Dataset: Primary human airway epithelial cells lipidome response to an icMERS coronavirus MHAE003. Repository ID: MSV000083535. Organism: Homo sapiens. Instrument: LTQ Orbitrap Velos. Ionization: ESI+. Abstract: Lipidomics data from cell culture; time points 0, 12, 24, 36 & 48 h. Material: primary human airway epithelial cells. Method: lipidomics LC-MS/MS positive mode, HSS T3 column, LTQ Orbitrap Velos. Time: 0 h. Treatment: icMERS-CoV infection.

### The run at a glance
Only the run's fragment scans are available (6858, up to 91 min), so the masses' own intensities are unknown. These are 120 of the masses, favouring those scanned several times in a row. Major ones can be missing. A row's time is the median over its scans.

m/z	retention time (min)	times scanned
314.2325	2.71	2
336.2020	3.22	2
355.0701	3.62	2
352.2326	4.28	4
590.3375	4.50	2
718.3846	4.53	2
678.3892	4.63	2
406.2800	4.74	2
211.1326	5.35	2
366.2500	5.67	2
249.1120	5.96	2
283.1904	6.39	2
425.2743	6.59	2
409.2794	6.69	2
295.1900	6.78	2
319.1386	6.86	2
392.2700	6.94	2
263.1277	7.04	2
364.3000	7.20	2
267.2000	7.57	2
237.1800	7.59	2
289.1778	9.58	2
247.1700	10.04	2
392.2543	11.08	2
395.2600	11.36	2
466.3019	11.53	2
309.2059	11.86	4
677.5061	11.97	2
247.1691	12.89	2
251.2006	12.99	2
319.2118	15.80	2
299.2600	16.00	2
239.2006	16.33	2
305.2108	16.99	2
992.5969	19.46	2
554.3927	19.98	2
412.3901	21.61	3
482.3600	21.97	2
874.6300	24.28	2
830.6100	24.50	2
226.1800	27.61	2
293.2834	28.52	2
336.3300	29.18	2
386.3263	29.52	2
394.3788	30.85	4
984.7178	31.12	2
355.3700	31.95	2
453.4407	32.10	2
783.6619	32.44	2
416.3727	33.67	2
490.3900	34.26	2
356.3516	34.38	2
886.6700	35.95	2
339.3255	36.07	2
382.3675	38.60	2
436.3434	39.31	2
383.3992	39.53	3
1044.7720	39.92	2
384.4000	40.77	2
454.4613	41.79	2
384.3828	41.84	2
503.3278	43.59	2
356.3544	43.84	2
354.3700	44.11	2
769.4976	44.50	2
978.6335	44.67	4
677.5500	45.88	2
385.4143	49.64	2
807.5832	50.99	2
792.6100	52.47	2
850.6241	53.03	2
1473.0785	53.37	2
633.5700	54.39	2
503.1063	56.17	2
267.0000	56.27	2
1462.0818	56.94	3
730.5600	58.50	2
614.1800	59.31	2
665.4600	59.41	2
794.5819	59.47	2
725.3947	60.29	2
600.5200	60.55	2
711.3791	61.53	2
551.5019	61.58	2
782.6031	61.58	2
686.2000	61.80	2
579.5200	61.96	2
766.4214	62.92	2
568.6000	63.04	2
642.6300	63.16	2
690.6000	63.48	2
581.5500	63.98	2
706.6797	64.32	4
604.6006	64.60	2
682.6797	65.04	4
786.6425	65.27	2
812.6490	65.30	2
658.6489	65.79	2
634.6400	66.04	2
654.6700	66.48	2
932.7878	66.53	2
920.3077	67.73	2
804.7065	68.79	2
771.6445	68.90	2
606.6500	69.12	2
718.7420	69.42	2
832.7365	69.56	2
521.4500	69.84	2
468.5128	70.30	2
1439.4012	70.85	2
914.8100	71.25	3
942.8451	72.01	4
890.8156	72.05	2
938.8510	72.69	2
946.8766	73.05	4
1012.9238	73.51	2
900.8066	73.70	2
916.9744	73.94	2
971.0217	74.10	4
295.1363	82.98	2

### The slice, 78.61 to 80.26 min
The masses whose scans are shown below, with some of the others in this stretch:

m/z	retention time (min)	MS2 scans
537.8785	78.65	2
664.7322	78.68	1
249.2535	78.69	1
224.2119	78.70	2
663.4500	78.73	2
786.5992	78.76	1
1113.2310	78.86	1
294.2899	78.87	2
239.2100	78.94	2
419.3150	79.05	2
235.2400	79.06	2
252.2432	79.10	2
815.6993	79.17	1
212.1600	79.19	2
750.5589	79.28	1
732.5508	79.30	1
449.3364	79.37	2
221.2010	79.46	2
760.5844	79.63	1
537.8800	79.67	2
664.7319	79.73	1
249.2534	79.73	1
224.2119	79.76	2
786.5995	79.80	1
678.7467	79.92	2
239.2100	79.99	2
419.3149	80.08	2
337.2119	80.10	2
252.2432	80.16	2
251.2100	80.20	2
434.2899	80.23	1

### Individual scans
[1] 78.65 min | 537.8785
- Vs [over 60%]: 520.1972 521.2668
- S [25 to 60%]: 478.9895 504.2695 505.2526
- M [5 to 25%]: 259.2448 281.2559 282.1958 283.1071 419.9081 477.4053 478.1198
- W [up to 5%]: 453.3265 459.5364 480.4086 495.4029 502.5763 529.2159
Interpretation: Likely inorganic or metal-containing ion. A better scan would help confirm this. Estimated probability 0.78.

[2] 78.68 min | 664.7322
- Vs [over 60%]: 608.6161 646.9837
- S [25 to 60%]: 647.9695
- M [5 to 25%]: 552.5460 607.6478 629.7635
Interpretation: Likely inorganic or metal-containing ion. Estimated probability 0.80.

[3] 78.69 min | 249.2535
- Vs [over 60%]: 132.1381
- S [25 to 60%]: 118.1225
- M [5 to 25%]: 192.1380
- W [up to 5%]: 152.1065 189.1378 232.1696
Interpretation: By mass alone: 132.1381 C7H18NO+, 118.1225 C6H16NO+.

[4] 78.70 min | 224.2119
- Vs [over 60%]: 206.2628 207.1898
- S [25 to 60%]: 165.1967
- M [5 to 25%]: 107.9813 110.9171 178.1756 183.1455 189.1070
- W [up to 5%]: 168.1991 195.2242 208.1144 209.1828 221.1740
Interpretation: Composition C13H26N3+; not identified further. A better scan would help confirm this. Much of the strong signal is not assigned to this ion.

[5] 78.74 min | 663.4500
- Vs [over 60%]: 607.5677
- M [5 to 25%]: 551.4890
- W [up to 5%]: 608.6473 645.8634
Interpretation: Composition C42H64O4P+; not identified further. A better scan would help confirm this. Much of the strong signal is not assigned to this ion.

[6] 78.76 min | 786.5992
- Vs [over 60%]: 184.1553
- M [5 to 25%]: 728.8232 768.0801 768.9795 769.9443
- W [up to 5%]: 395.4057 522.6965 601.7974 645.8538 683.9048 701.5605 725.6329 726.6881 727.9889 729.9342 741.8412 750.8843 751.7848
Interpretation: Best ion formula, uncertain: C44H85NO8P+. Much of the strong signal is not assigned to this ion.

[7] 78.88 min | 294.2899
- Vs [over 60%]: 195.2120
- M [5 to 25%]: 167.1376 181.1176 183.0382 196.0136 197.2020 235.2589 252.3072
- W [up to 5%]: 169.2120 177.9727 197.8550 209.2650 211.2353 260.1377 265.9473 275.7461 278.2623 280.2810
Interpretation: Composition C18H36N3+; not identified further. A better scan would help confirm this.

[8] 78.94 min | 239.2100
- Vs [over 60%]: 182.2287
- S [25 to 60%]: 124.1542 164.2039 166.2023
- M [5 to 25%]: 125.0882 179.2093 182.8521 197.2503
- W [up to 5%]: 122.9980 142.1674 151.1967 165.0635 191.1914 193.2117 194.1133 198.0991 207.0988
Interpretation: Composition C14H27N2O+; not identified further. A better scan would help confirm this. Much of the strong signal is not assigned to this ion.

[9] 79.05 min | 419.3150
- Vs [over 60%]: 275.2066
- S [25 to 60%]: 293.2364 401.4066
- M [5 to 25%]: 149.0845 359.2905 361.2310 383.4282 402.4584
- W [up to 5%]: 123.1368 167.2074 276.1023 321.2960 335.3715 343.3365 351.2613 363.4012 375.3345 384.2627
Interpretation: Best ion formula, uncertain: C26H43O4+. Much of the strong signal is not assigned to this ion.

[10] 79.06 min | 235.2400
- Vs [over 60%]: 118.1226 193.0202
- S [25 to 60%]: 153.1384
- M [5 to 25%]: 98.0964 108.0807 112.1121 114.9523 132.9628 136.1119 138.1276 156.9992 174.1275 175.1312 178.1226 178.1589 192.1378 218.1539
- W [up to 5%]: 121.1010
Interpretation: The ion at 118.1226 would be the monomer if this is a proton-bound dimer.

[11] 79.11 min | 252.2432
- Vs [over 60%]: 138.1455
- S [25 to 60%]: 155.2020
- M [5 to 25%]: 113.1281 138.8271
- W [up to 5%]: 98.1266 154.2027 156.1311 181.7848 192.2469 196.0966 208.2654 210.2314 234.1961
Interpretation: Composition C15H30N3+; not identified further. A better scan would help confirm this. Much of the strong signal is not assigned to this ion.

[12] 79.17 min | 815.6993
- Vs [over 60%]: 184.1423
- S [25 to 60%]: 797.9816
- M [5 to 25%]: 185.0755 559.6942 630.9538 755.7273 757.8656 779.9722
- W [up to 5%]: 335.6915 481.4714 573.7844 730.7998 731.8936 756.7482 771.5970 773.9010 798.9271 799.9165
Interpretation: Best ion formula, uncertain: C47H96N2O6P+. Much of the strong signal is not assigned to this ion.

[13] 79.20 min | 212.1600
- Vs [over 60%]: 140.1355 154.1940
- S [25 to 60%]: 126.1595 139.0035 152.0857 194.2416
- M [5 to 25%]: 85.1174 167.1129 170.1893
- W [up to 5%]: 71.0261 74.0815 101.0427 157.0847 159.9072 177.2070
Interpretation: Losses from the precursor: C3H2O3 to 126.1595.

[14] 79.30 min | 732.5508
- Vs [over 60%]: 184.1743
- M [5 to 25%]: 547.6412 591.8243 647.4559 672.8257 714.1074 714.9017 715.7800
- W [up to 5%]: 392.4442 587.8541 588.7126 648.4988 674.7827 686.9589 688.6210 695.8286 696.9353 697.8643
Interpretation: Best ion formula, uncertain: C40H79NO8P+. Much of the strong signal is not assigned to this ion.

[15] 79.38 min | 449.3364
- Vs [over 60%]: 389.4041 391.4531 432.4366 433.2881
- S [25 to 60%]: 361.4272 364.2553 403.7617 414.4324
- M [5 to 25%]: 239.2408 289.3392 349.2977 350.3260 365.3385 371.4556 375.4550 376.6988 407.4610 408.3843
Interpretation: Best ion formula, uncertain: C26H45N2O4+. A better scan would help confirm this. Much of the strong signal is not assigned to this ion.

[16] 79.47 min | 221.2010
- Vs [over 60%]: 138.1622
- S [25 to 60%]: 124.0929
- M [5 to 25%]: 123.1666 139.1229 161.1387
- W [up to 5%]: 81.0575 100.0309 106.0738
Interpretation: Best ion formula, uncertain: C14H25N2+. Another ion of the same compound would help confirm this. Much of the strong signal is not assigned to this ion.

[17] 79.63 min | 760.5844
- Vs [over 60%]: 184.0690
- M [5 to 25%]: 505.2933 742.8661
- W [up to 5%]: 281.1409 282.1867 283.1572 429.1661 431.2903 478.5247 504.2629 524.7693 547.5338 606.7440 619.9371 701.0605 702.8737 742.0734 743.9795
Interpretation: Composition C42H83NO8P+; not identified further.

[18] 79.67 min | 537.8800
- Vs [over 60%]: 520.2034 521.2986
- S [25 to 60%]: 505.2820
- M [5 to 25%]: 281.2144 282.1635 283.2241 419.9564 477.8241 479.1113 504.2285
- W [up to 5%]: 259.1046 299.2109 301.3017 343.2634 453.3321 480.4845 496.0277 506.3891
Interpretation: Likely inorganic or metal-containing ion. A better scan would help confirm this. Estimated probability 0.78.

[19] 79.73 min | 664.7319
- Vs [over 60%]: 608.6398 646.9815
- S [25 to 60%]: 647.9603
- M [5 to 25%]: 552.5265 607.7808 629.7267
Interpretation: Likely inorganic or metal-containing ion. Estimated probability 0.80.

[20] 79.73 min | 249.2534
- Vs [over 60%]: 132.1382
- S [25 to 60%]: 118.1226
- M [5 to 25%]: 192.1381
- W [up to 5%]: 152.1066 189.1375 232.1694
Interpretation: By mass alone: 132.1382 C7H18NO+, 118.1226 C6H16NO+.

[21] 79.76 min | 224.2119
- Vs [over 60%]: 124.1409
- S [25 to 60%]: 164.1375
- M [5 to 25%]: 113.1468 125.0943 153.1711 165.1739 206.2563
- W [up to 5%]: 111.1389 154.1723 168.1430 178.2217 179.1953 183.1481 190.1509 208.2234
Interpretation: Composition C13H26N3+; not identified further. A better scan would help confirm this. Much of the strong signal is not assigned to this ion.

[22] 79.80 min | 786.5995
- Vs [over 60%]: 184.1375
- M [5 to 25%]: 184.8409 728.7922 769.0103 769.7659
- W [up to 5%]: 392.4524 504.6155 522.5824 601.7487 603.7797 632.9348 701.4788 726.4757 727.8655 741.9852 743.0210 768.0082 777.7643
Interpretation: Best ion formula, uncertain: C44H85NO8P+. Estimated probability 0.89. Likely class: Glycerophospholipids.

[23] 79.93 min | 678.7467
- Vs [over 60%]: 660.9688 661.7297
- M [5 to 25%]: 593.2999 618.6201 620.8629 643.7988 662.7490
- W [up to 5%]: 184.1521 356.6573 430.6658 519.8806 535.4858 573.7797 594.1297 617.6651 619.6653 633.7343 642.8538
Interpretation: Likely inorganic or metal-containing ion. A better scan would help confirm this. Estimated probability 0.75.

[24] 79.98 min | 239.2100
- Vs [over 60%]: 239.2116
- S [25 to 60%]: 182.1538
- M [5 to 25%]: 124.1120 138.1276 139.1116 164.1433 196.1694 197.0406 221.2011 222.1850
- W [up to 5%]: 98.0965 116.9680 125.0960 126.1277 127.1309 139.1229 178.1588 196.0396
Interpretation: Likely formula C14H26N2O ([M+H]+, ion C14H27N2O+). Estimated probability 0.71.
Peak assignments: m/z 239.2116 precursor; m/z 222.1850 C14H24NO+; m/z 221.2011 C14H25N2+; m/z 196.1694 C12H22NO+; m/z 182.1538 C11H20NO+; m/z 178.1588 C12H20N+; m/z 164.1433 C11H18N+; m/z 139.1229 C8H15N2+; m/z 139.1116 C9H15O+; m/z 138.1276 C9H16N+; m/z 126.1277 C8H16N+; m/z 125.0960 C8H13O+; m/z 124.1120 C8H14N+; m/z 98.0965 C6H12N+

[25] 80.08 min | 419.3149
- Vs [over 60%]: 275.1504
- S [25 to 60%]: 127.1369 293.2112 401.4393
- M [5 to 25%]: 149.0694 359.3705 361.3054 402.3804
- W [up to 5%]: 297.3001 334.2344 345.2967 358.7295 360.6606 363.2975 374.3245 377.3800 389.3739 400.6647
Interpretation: Best ion formula, uncertain: C26H43O4+. A better scan would help confirm this. Much of the strong signal is not assigned to this ion.

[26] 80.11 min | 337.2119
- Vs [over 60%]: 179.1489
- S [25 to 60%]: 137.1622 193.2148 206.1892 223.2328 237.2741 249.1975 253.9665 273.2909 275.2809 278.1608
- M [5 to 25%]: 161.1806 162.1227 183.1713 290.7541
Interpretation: Losses from the precursor: C6H8O6 to 161.1806. By mass alone: 162.1227 C6H16N3O2+.

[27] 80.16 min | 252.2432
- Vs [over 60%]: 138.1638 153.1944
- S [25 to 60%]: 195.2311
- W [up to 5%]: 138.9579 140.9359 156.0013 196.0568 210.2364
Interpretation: Composition C15H30N3+; not identified further. A better scan would help confirm this. Much of the strong signal is not assigned to this ion.

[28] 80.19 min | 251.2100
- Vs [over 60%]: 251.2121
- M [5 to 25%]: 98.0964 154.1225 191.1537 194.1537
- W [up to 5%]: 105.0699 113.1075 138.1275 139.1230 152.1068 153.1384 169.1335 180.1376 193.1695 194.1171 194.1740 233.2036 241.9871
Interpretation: Ranked ion formulas (unconfirmed): C15H27N2O+ 0.64. Top candidate: [M+H]+ of C15H26N2O. If C15H27N2O+: fragments: 194.1537 C12H20NO+, 193.1695 C12H21N2+, 191.1537 C12H19N2+, 180.1376 C11H18NO+, 169.1335 C9H17N2O+, 154.1225 C9H16NO+, 153.1384 C9H17N2+, 152.1068 C9H14NO+, 139.1230 C8H15N2+, 138.1275 C9H16N+, 113.1075 C6H13N2+, 105.0699 C8H9+, 98.0964 C6H12N+.

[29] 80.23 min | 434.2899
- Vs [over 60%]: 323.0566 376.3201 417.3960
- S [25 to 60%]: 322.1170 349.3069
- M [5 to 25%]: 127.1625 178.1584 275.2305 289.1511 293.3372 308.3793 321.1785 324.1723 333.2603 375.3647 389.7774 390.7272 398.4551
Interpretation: Best ion formula, uncertain: C25H40NO5+. Much of the strong signal is not assigned to this ion.

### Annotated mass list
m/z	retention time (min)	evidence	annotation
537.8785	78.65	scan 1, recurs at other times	probably an inorganic or metal-containing ion (perhaps background, or a peak's tail)
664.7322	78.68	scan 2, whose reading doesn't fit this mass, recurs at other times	unknown (perhaps background, or a peak's tail)
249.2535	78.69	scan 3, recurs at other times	unknown (perhaps background, or a peak's tail)
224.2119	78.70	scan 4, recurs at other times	probably C13H26N3+ (the spectrum may be mixed) (perhaps background, or a peak's tail)
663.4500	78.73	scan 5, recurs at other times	probably C42H64O4P+ (the spectrum may be mixed) (perhaps background, or a peak's tail)
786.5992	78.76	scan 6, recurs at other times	tentatively C44H85NO8P+ (the spectrum may be mixed) (perhaps background, or a peak's tail)
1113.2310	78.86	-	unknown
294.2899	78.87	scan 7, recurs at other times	probably C18H36N3+ (perhaps background, or a peak's tail)
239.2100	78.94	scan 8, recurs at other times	probably C14H27N2O+ (the spectrum may be mixed) (perhaps background, or a peak's tail)
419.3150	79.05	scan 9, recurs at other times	tentatively C26H43O4+ (the spectrum may be mixed) (perhaps background, or a peak's tail)
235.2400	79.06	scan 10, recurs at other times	unknown (perhaps background, or a peak's tail)
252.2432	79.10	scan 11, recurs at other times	probably C15H30N3+ (the spectrum may be mixed) (perhaps background, or a peak's tail)
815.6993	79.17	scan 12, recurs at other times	tentatively C47H96N2O6P+ (the spectrum may be mixed) (perhaps background, or a peak's tail)
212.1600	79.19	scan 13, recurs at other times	unknown (perhaps background, or a peak's tail)
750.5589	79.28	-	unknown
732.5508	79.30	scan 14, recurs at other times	tentatively C40H79NO8P+ (the spectrum may be mixed) (perhaps background, or a peak's tail)
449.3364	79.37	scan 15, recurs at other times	tentatively C26H45N2O4+ (the spectrum may be mixed) (perhaps background, or a peak's tail)
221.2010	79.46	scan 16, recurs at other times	tentatively C14H25N2+ (the spectrum may be mixed) (perhaps background, or a peak's tail)
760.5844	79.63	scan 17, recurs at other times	probably C42H83NO8P+ (perhaps background, or a peak's tail)
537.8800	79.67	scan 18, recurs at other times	probably an inorganic or metal-containing ion (perhaps background, or a peak's tail)
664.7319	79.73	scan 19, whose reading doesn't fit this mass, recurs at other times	unknown (perhaps background, or a peak's tail)
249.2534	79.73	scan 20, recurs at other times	unknown (perhaps background, or a peak's tail)
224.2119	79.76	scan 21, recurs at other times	probably C13H26N3+ (the spectrum may be mixed) (perhaps background, or a peak's tail)
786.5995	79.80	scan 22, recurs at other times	tentatively C44H85NO8P+ (perhaps background, or a peak's tail)
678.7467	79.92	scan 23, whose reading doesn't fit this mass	unknown
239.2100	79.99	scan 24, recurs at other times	probably C14H26N2O [M+H]+ (perhaps background, or a peak's tail)
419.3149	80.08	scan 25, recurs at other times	tentatively C26H43O4+ (the spectrum may be mixed) (perhaps background, or a peak's tail)
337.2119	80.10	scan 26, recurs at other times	unknown (perhaps background, or a peak's tail)
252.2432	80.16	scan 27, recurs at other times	probably C15H30N3+ (the spectrum may be mixed) (perhaps background, or a peak's tail)
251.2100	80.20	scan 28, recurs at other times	unknown (perhaps background, or a peak's tail)
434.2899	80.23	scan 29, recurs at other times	tentatively C25H40NO5+ (the spectrum may be mixed) (perhaps background, or a peak's tail)